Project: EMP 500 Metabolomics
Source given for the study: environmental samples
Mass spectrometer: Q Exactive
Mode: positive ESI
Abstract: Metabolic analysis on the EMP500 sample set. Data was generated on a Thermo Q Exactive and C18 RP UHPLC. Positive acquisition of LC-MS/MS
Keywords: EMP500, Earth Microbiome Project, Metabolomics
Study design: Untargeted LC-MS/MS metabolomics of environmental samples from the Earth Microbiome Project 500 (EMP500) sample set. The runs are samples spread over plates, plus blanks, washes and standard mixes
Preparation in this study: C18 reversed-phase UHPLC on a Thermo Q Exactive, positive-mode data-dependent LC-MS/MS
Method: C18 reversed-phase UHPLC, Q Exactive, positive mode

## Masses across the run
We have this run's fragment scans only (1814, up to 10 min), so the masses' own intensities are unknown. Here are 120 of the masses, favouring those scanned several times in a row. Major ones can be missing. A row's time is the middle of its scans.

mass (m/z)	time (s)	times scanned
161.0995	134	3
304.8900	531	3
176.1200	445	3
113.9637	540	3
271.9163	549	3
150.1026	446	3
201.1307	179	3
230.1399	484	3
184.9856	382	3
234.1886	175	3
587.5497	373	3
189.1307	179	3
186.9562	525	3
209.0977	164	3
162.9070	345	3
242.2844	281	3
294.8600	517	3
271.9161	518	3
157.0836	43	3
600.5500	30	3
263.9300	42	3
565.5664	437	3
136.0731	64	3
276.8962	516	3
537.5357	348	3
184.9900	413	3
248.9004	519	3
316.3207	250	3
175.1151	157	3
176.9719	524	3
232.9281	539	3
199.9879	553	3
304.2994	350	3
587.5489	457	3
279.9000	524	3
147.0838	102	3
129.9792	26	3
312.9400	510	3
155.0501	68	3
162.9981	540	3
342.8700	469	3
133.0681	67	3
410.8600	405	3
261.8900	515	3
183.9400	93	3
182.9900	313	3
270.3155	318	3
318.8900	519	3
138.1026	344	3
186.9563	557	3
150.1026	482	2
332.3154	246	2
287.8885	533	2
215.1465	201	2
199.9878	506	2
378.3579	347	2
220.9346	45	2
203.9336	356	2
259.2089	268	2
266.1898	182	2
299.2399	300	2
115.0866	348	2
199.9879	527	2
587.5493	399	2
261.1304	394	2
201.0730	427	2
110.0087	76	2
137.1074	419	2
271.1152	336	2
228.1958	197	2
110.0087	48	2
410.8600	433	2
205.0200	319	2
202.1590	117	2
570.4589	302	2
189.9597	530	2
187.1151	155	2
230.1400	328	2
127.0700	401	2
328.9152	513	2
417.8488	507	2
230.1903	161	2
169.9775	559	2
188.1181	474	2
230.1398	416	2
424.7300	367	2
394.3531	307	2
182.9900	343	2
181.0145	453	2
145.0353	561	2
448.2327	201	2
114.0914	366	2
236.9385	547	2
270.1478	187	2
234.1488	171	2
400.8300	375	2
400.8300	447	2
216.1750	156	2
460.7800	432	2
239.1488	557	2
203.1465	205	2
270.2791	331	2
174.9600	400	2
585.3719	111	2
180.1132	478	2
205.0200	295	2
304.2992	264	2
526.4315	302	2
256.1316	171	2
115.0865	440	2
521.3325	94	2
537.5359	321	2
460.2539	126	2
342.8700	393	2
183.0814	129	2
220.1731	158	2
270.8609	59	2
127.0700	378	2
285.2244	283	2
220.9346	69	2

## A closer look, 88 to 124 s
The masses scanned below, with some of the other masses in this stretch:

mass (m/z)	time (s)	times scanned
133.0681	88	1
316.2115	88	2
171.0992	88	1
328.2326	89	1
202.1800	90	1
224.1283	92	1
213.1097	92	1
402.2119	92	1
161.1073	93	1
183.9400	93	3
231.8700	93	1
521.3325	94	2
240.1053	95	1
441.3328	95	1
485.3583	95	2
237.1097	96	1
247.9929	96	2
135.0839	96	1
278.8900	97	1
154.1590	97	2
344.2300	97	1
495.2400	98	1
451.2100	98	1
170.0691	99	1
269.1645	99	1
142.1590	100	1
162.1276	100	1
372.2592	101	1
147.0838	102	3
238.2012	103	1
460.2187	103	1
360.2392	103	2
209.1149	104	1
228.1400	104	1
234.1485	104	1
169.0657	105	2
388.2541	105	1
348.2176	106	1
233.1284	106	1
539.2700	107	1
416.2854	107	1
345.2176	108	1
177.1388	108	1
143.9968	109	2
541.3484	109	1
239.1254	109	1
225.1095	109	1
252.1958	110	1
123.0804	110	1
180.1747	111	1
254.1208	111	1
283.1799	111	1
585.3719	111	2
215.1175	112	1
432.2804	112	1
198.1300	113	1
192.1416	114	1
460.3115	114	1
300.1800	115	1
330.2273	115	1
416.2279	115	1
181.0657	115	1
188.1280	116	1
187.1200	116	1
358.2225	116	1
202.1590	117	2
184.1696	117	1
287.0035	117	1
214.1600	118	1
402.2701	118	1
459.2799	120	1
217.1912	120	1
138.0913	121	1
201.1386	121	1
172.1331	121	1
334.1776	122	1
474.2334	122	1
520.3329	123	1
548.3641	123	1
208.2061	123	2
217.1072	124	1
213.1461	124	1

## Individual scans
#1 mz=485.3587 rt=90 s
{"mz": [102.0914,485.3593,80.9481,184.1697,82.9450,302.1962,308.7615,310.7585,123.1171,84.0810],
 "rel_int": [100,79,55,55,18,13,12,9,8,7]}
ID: [M+H]+ of C26H48N2O6; best candidate, uncertain: CC1(C)CC(OC(=O)CCC(=O)OC2CC(C)(C)N(CCO)C(C)(C)C2)CC(C)(C)N1CCO.
Peak formulas, by exact mass: 84.0810: C5H10N+ | 102.0914: C5H12NO+ | 123.1171: C9H15+ | 184.1697: C11H22NO+ | 302.1962: C15H28NO5+ (C11H21NO lost) | 485.3593: C26H49N2O6+ (precursor)
Structure candidates for C26H48N2O6 [M+H]+, most likely first: CC1(C)CC(OC(=O)CCC(=O)OC2CC(C)(C)N(CCO)C(C)(C)C2)CC(C)(C)N1CCO: 66% | CCON1C(C)(C)CC(OC(=O)CCC(=O)OC2CC(C)(C)N(OCC)C(C)(C)C2)CC1(C)C: 4% | something else: 30%

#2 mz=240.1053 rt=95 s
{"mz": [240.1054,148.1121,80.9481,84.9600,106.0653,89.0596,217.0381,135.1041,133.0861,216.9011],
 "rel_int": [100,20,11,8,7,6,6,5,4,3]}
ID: Small ions: 148.1121 C10H14N+, 106.0653 C7H8N+, 89.0596 C4H9O2+. Commonly read as 89.0596 (polyethylene glycol unit), though other structures fit.

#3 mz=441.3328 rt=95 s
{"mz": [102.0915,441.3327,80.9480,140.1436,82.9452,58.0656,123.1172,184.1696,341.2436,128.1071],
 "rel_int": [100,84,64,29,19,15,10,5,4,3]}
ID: Likely formula C24H44N2O5 ([M+H]+, ion C24H45N2O5+).
Peak formulas, by exact mass: 58.0656: C3H8N+ | 102.0915: C5H12NO+ | 123.1172: C9H15+ | 140.1436: C9H18N+ | 184.1696: C11H22NO+ | 441.3327: C24H45N2O5+ (precursor)

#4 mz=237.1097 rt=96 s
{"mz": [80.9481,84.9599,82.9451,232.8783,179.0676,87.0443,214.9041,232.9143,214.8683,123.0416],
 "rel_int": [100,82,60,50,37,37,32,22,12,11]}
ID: Best ion formula, uncertain: C9H13N6O2+. Another ion of the same compound would help confirm this. Some main peaks are unassigned, so the spectrum may be mixed.

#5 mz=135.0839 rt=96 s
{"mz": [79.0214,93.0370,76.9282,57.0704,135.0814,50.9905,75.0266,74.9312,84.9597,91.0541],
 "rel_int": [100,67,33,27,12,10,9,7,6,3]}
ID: Likely formula C6H14OS ([M+H]+, ion C6H15OS+).
Peak formulas, by exact mass: 50.9905: H3OS+ (C6H12 lost) | 57.0704: C4H9+ (C2H6OS lost) | 75.0266: C3H7S+ (C3H8O lost) | 79.0214: C2H7OS+ (C4H8 lost) | 93.0370: C3H9OS+ (C3H6 lost)

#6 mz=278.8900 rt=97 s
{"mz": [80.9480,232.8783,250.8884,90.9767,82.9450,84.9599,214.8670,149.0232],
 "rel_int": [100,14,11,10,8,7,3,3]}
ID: Likely inorganic or metal-containing ion.

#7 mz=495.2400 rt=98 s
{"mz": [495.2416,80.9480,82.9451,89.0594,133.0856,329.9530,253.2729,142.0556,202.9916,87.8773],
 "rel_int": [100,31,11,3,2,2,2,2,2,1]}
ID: Best ion formula, uncertain: C20H40NaO12+. Another ion of the same compound would help confirm this.

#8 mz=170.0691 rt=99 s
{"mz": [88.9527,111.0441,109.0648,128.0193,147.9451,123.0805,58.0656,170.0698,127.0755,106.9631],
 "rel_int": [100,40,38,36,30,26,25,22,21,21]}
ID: Small ions: 58.0656 C3H8N+.

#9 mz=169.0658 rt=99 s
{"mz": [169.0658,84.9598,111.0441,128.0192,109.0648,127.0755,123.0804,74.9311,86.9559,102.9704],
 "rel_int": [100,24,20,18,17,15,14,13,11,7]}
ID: Best ion formula, uncertain: C7H14NaOS+. Another ion of the same compound would help confirm this.

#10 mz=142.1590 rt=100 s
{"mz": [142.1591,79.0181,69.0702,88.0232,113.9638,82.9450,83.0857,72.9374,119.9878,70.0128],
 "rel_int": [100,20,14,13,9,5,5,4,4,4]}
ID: Composition C9H20N+; not identified further.

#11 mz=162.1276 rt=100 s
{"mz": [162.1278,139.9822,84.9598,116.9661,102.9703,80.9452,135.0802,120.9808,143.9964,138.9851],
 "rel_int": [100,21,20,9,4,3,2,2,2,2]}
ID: Likely inorganic or metal-containing ion.

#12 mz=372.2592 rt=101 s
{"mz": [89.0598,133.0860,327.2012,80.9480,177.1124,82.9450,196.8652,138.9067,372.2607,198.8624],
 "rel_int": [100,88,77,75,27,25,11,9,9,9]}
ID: Likely formula C16H34O8 ([M+NH4]+, ion C16H38NO8+). Likely class: Organooxygen compounds.
Peak formulas, by exact mass: 89.0598: C4H9O2+ | 133.0860: C6H13O3+ | 177.1124: C8H17O4+ | 327.2012: C14H31O8+ (C2H7N lost) | 372.2607: C16H38NO8+ (precursor)

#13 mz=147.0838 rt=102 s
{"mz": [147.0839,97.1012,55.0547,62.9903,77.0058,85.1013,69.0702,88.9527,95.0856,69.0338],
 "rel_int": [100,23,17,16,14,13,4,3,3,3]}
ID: Likely formula C7H14OS ([M+H]+, ion C7H15OS+).
Peak formulas, by exact mass: 55.0547: C4H7+ (C3H8OS lost) | 62.9903: CH3OS+ (C6H12 lost) | 69.0338: C4H5O+ | 69.0702: C5H9+ (C2H6OS lost) | 77.0058: C2H5OS+ (C5H10 lost) | 85.1013: C6H13+ (CH2OS lost) | 95.0856: C7H11+ | 97.1012: C7H13+ (H2OS lost) | 147.0839: C7H15OS+ (precursor)

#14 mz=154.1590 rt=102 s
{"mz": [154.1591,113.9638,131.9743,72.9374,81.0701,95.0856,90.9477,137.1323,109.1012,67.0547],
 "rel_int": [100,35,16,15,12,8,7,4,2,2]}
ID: Best ion formula, uncertain: C10H20N+.

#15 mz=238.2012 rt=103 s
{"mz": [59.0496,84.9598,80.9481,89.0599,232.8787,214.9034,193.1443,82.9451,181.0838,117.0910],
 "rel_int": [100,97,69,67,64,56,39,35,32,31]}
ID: Best ion formula, uncertain: C11H28NO4+. A better scan would help confirm this.

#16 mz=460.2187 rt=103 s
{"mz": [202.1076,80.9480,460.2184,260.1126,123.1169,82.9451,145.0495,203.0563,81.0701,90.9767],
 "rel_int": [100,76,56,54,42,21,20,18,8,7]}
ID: Best ion formula, uncertain: C21H34NO10+.
Peak formulas, by exact mass: 81.0701: C6H9+ | 123.1169: C9H15+ | 145.0495: C6H9O4+ | 202.1076: C9H16NO4+ | 203.0563: C8H11O6+ | 260.1126: C11H18NO6+ | 460.2184: C21H34NO10+ (precursor)
Structure candidates for C21H33NO10 [M+H]+, most likely first: CC1(C)CC(OC(=O)CCC(=O)O)CC(C)(C)N1CCOC(=O)CCC(=O)OCC(=O)O (in silico): 11% | something else: 89%

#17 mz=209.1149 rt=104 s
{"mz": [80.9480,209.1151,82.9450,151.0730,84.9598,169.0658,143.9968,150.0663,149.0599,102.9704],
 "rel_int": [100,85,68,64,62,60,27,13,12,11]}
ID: Best ion formula, uncertain: C10H18NaO3+. This spectrum alone may not be enough to confirm it. Some main peaks are unassigned, so the spectrum may be mixed.

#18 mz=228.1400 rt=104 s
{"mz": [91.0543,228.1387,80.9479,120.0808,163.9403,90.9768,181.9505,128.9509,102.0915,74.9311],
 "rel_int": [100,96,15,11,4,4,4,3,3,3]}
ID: Likely formula C15H17NO ([M+H]+, ion C15H18NO+).
Peak formulas, by exact mass: 91.0543: C7H7+ (C8H11NO lost) | 120.0808: C8H10N+ (C7H8O lost) | 228.1387: C15H18NO+ (precursor)

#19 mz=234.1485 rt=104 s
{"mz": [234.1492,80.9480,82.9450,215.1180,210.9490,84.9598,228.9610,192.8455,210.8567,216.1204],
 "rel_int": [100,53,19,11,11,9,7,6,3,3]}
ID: Best ion formula, uncertain: C14H20NO2+. A better scan would help confirm this.

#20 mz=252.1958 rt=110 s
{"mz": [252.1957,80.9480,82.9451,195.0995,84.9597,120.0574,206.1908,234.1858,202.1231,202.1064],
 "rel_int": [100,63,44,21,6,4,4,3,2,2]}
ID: Best ion formula, uncertain: C15H26NO2+. Another ion of the same compound would help confirm this. Some main peaks are unassigned, so the spectrum may be mixed.

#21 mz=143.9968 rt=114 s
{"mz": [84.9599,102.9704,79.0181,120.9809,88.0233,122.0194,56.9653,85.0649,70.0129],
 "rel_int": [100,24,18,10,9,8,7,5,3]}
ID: Likely inorganic or metal-containing ion. A better scan would help confirm this.

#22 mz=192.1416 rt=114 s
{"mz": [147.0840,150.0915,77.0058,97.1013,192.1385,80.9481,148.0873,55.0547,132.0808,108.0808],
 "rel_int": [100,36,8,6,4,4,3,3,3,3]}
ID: Neutral losses: C2H7N to 147.0840.

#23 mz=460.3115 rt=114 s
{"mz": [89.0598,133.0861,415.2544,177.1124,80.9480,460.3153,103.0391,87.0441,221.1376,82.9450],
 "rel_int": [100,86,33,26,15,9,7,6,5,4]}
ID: [M+NH4]+ of C20H42O10; best candidate, uncertain: PEG-10EO, CCOCCOCCOCCOCCOCCOCCOCCOCCOCCO.
Peak formulas, by exact mass: 87.0441: C4H7O2+ | 89.0598: C4H9O2+ | 103.0391: C4H7O3+ | 133.0861: C6H13O3+ | 177.1124: C8H17O4+ | 221.1376: C10H21O5+ | 415.2544: C18H39O10+ (C2H7N lost) | 460.3153: C20H46NO10+ (precursor)
Structure candidates for C20H42O10 [M+NH4]+, most likely first: PEG-10EO, CCOCCOCCOCCOCCOCCOCCOCCOCCOCCO: 54% | something else: 46%

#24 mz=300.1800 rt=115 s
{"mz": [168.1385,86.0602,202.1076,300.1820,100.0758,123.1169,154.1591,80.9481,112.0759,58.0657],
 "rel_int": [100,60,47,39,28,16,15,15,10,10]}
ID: Best ion formula, uncertain: C15H26NO5+. A better scan would help confirm this.
Peak formulas, by exact mass: 123.1169: C9H15+ (C6H11NO5 lost) | 154.1591: C10H20N+ (C5H6O5 lost) | 168.1385: C10H18NO+ (C5H8O4 lost) | 202.1076: C9H16NO4+ (C6H10O lost) | 300.1820: C15H26NO5+ (precursor)

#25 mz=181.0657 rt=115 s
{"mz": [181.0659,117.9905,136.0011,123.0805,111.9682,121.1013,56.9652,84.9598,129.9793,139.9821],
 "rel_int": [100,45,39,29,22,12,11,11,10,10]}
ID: Composition C8H14NaOS+; not identified further. Another ion of the same compound would help confirm this.

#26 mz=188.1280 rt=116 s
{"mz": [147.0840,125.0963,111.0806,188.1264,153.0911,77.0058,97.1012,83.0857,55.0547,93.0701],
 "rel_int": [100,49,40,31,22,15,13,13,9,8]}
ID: Composition C9H18NO3+; not identified further.
Peak formulas, by exact mass: 55.0547: C4H7+ (C5H11NO3 lost) | 83.0857: C6H11+ (C3H7NO3 lost) | 93.0701: C7H9+ | 97.1012: C7H13+ (C2H5NO3 lost) | 111.0806: C7H11O+ (C2H7NO2 lost) | 125.0963: C8H13O+ (CH5NO2 lost) | 153.0911: C9H13O2+ (H2O + NH3 lost) | 188.1264: C9H18NO3+ (precursor)

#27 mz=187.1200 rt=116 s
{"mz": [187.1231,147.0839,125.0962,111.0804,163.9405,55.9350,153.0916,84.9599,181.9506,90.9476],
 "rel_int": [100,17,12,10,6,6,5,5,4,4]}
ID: No confident match or formula.

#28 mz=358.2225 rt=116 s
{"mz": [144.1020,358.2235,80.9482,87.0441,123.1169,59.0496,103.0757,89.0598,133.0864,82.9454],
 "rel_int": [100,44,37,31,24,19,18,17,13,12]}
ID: Best ion formula, uncertain: C18H32NO6+.
Peak formulas, by exact mass: 59.0496: C3H7O+ | 87.0441: C4H7O2+ | 89.0598: C4H9O2+ | 103.0757: C5H11O2+ | 123.1169: C9H15+ | 133.0864: C6H13O3+ | 144.1020: C7H14NO2+ | 358.2235: C18H32NO6+ (precursor)

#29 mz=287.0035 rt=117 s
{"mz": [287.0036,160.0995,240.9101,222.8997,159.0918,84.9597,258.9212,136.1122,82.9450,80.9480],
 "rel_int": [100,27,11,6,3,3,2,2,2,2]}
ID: No annotation.

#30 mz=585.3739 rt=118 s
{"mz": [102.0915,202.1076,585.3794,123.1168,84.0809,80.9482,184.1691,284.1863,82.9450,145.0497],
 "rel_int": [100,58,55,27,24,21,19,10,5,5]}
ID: Best ion formula, uncertain: C30H53N2O9+.
Peak formulas, by exact mass: 84.0809: C5H10N+ | 102.0915: C5H12NO+ | 123.1168: C9H15+ | 145.0497: C6H9O4+ | 184.1691: C11H22NO+ | 202.1076: C9H16NO4+ | 284.1863: C15H26NO4+ | 585.3794: C30H53N2O9+ (precursor)
Structure candidates for C30H52N2O9 [M+H]+, most likely first: CC1(C)CC(OC(=O)CCC(=O)OC2CC(C)(C)N(CCOC(=O)CCC(=O)O)C(C)(C)C2)CC(C)(C)N1CCO (in silico): 10% | something else: 90%

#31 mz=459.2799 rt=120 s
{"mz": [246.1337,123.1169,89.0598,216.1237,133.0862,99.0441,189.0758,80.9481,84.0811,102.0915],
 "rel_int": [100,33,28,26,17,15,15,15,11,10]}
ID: Small ions: 123.1169 C9H15+, 89.0598 C4H9O2+, 84.0811 C5H10N+. Commonly read as 89.0598 (polyethylene glycol unit), though other structures fit.

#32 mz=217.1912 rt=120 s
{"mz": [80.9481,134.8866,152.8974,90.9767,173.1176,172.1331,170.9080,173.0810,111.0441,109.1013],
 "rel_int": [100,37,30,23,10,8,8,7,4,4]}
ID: Best ion formula, uncertain: C11H25N2O2+. A better scan would help confirm this. Some main peaks are unassigned, so the spectrum may be mixed.

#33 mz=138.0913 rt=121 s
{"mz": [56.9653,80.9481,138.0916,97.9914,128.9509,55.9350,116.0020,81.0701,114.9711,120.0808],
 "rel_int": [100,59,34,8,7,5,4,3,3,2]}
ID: Best ion formula, uncertain: C8H12NO+. A better scan would help confirm this. Some main peaks are unassigned, so the spectrum may be mixed.

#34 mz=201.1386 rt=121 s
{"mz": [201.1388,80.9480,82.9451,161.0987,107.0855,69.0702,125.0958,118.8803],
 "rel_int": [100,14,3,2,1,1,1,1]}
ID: Small ions: 107.0855 C8H11+, 69.0702 C5H9+.

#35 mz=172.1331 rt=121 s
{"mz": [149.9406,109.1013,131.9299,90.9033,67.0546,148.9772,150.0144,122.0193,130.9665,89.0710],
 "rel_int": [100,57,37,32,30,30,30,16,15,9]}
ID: Best ion formula, uncertain: C9H18NO2+. Some main peaks are unassigned, so the spectrum may be mixed.

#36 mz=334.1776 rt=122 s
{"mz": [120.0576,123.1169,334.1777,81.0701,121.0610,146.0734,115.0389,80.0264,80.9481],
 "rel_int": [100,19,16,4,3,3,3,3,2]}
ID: Likely formula C16H28ClNO4 ([M+H]+, ion C16H29ClNO4+).
Peak formulas, by exact mass: 81.0701: C6H9+ | 120.0576: C5H11ClN+ | 123.1169: C9H15+ | 334.1777: C16H29ClNO4+ (precursor)
Structure candidates for C16H28ClNO4 [M+H]+, most likely first: CC1(C)CC(OC(=O)CCCC(=O)O)CC(C)(C)N1CCCl (in silico): 14% | something else: 86%

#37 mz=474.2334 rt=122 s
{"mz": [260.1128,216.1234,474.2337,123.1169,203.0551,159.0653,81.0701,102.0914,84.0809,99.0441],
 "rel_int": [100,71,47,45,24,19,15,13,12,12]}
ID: Best ion formula, uncertain: C22H36NO10+.
Peak formulas, by exact mass: 81.0701: C6H9+ | 84.0809: C5H10N+ | 99.0441: C5H7O2+ | 102.0914: C5H12NO+ | 123.1169: C9H15+ | 159.0653: C7H11O4+ | 203.0551: C8H11O6+ | 216.1234: C10H18NO4+ | 260.1128: C11H18NO6+ | 474.2337: C22H36NO10+ (precursor)

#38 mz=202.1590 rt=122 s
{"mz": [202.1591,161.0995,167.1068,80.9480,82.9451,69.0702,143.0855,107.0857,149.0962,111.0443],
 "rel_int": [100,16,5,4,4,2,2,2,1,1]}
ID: Composition C14H20N+; not identified further. A better scan would help confirm this.

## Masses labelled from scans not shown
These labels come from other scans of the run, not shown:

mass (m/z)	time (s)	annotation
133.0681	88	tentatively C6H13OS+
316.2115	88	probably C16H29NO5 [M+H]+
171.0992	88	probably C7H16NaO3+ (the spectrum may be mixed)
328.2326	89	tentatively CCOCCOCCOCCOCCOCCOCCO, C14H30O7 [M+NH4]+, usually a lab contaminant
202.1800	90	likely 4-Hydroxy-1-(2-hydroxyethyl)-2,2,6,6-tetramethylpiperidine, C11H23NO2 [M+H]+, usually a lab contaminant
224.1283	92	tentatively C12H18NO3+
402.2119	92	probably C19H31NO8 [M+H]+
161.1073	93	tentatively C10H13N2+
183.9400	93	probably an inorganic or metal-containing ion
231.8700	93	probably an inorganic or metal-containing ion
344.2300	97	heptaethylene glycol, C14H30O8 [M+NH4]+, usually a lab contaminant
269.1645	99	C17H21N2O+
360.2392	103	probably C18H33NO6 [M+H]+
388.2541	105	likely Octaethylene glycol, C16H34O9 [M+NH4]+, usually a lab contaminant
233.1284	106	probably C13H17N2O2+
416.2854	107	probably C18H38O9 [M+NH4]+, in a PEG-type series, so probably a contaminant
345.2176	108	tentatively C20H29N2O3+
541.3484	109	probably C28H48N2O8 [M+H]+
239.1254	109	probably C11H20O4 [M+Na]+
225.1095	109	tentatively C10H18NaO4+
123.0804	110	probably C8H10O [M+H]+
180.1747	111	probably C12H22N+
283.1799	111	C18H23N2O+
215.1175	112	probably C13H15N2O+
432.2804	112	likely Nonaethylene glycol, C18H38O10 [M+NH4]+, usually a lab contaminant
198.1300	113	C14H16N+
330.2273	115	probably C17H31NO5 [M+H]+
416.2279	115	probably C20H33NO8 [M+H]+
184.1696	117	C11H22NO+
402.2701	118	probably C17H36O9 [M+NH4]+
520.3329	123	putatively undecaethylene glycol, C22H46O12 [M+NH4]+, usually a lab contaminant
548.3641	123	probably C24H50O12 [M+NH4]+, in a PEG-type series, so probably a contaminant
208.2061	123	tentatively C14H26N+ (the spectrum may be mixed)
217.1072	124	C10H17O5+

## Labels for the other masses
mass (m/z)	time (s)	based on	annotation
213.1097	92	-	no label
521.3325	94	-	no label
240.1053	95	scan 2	no label
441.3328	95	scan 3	probably C24H44N2O5 [M+H]+
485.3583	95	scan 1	tentatively CC1(C)CC(OC(=O)CCC(=O)OC2CC(C)(C)N(CCO)C(C)(C)C2)CC(C)(C)N1CCO, C26H48N2O6 [M+H]+, usually a lab contaminant
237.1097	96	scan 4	tentatively C9H13N6O2+ (the spectrum may be mixed)
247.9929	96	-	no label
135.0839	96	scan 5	probably C6H14OS [M+H]+
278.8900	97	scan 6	probably an inorganic or metal-containing ion
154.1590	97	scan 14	tentatively C10H20N+
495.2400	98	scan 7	tentatively C20H40NaO12+
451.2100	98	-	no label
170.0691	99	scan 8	no label
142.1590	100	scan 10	probably C9H20N+
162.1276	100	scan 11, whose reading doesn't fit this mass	no label
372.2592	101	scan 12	probably C16H34O8 [M+NH4]+, in a PEG-type series, so probably a contaminant
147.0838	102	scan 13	probably C7H14OS [M+H]+
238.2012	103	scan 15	tentatively C11H28NO4+
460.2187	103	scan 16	tentatively C21H34NO10+
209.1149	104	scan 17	tentatively C10H18NaO3+ (the spectrum may be mixed)
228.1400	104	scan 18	probably C15H17NO [M+H]+
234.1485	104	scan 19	tentatively C14H20NO2+
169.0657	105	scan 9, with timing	probably [M+Na]+ of the molecule that gives 147.0838 (C7H14OS)
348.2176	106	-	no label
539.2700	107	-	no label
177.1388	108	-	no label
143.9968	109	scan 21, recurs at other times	probably an inorganic or metal-containing ion (perhaps background, or a peak's tail)
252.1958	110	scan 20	tentatively C15H26NO2+ (the spectrum may be mixed)
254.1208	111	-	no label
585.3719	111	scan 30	tentatively C30H53N2O9+
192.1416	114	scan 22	no label
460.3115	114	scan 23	tentatively PEG-10EO, C20H42O10 [M+NH4]+, usually a lab contaminant
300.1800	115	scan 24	tentatively C15H26NO5+
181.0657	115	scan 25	probably C8H14NaOS+
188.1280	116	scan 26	C9H18NO3+
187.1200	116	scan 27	no label
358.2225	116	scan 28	tentatively C18H32NO6+
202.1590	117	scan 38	probably C14H20N+
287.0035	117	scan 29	no label
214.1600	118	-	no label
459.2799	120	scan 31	no label
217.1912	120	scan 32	tentatively C11H25N2O2+ (the spectrum may be mixed)
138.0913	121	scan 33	tentatively C8H12NO+ (the spectrum may be mixed)
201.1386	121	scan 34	no label
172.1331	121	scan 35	tentatively C9H18NO2+ (the spectrum may be mixed)
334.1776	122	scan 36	probably C16H28ClNO4 [M+H]+
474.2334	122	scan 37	tentatively C22H36NO10+
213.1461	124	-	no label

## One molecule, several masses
- At 102 s, 2 masses probably come from one molecule, C7H14OS: 147.0838 [M+H]+ and 169.0657 [M+Na]+.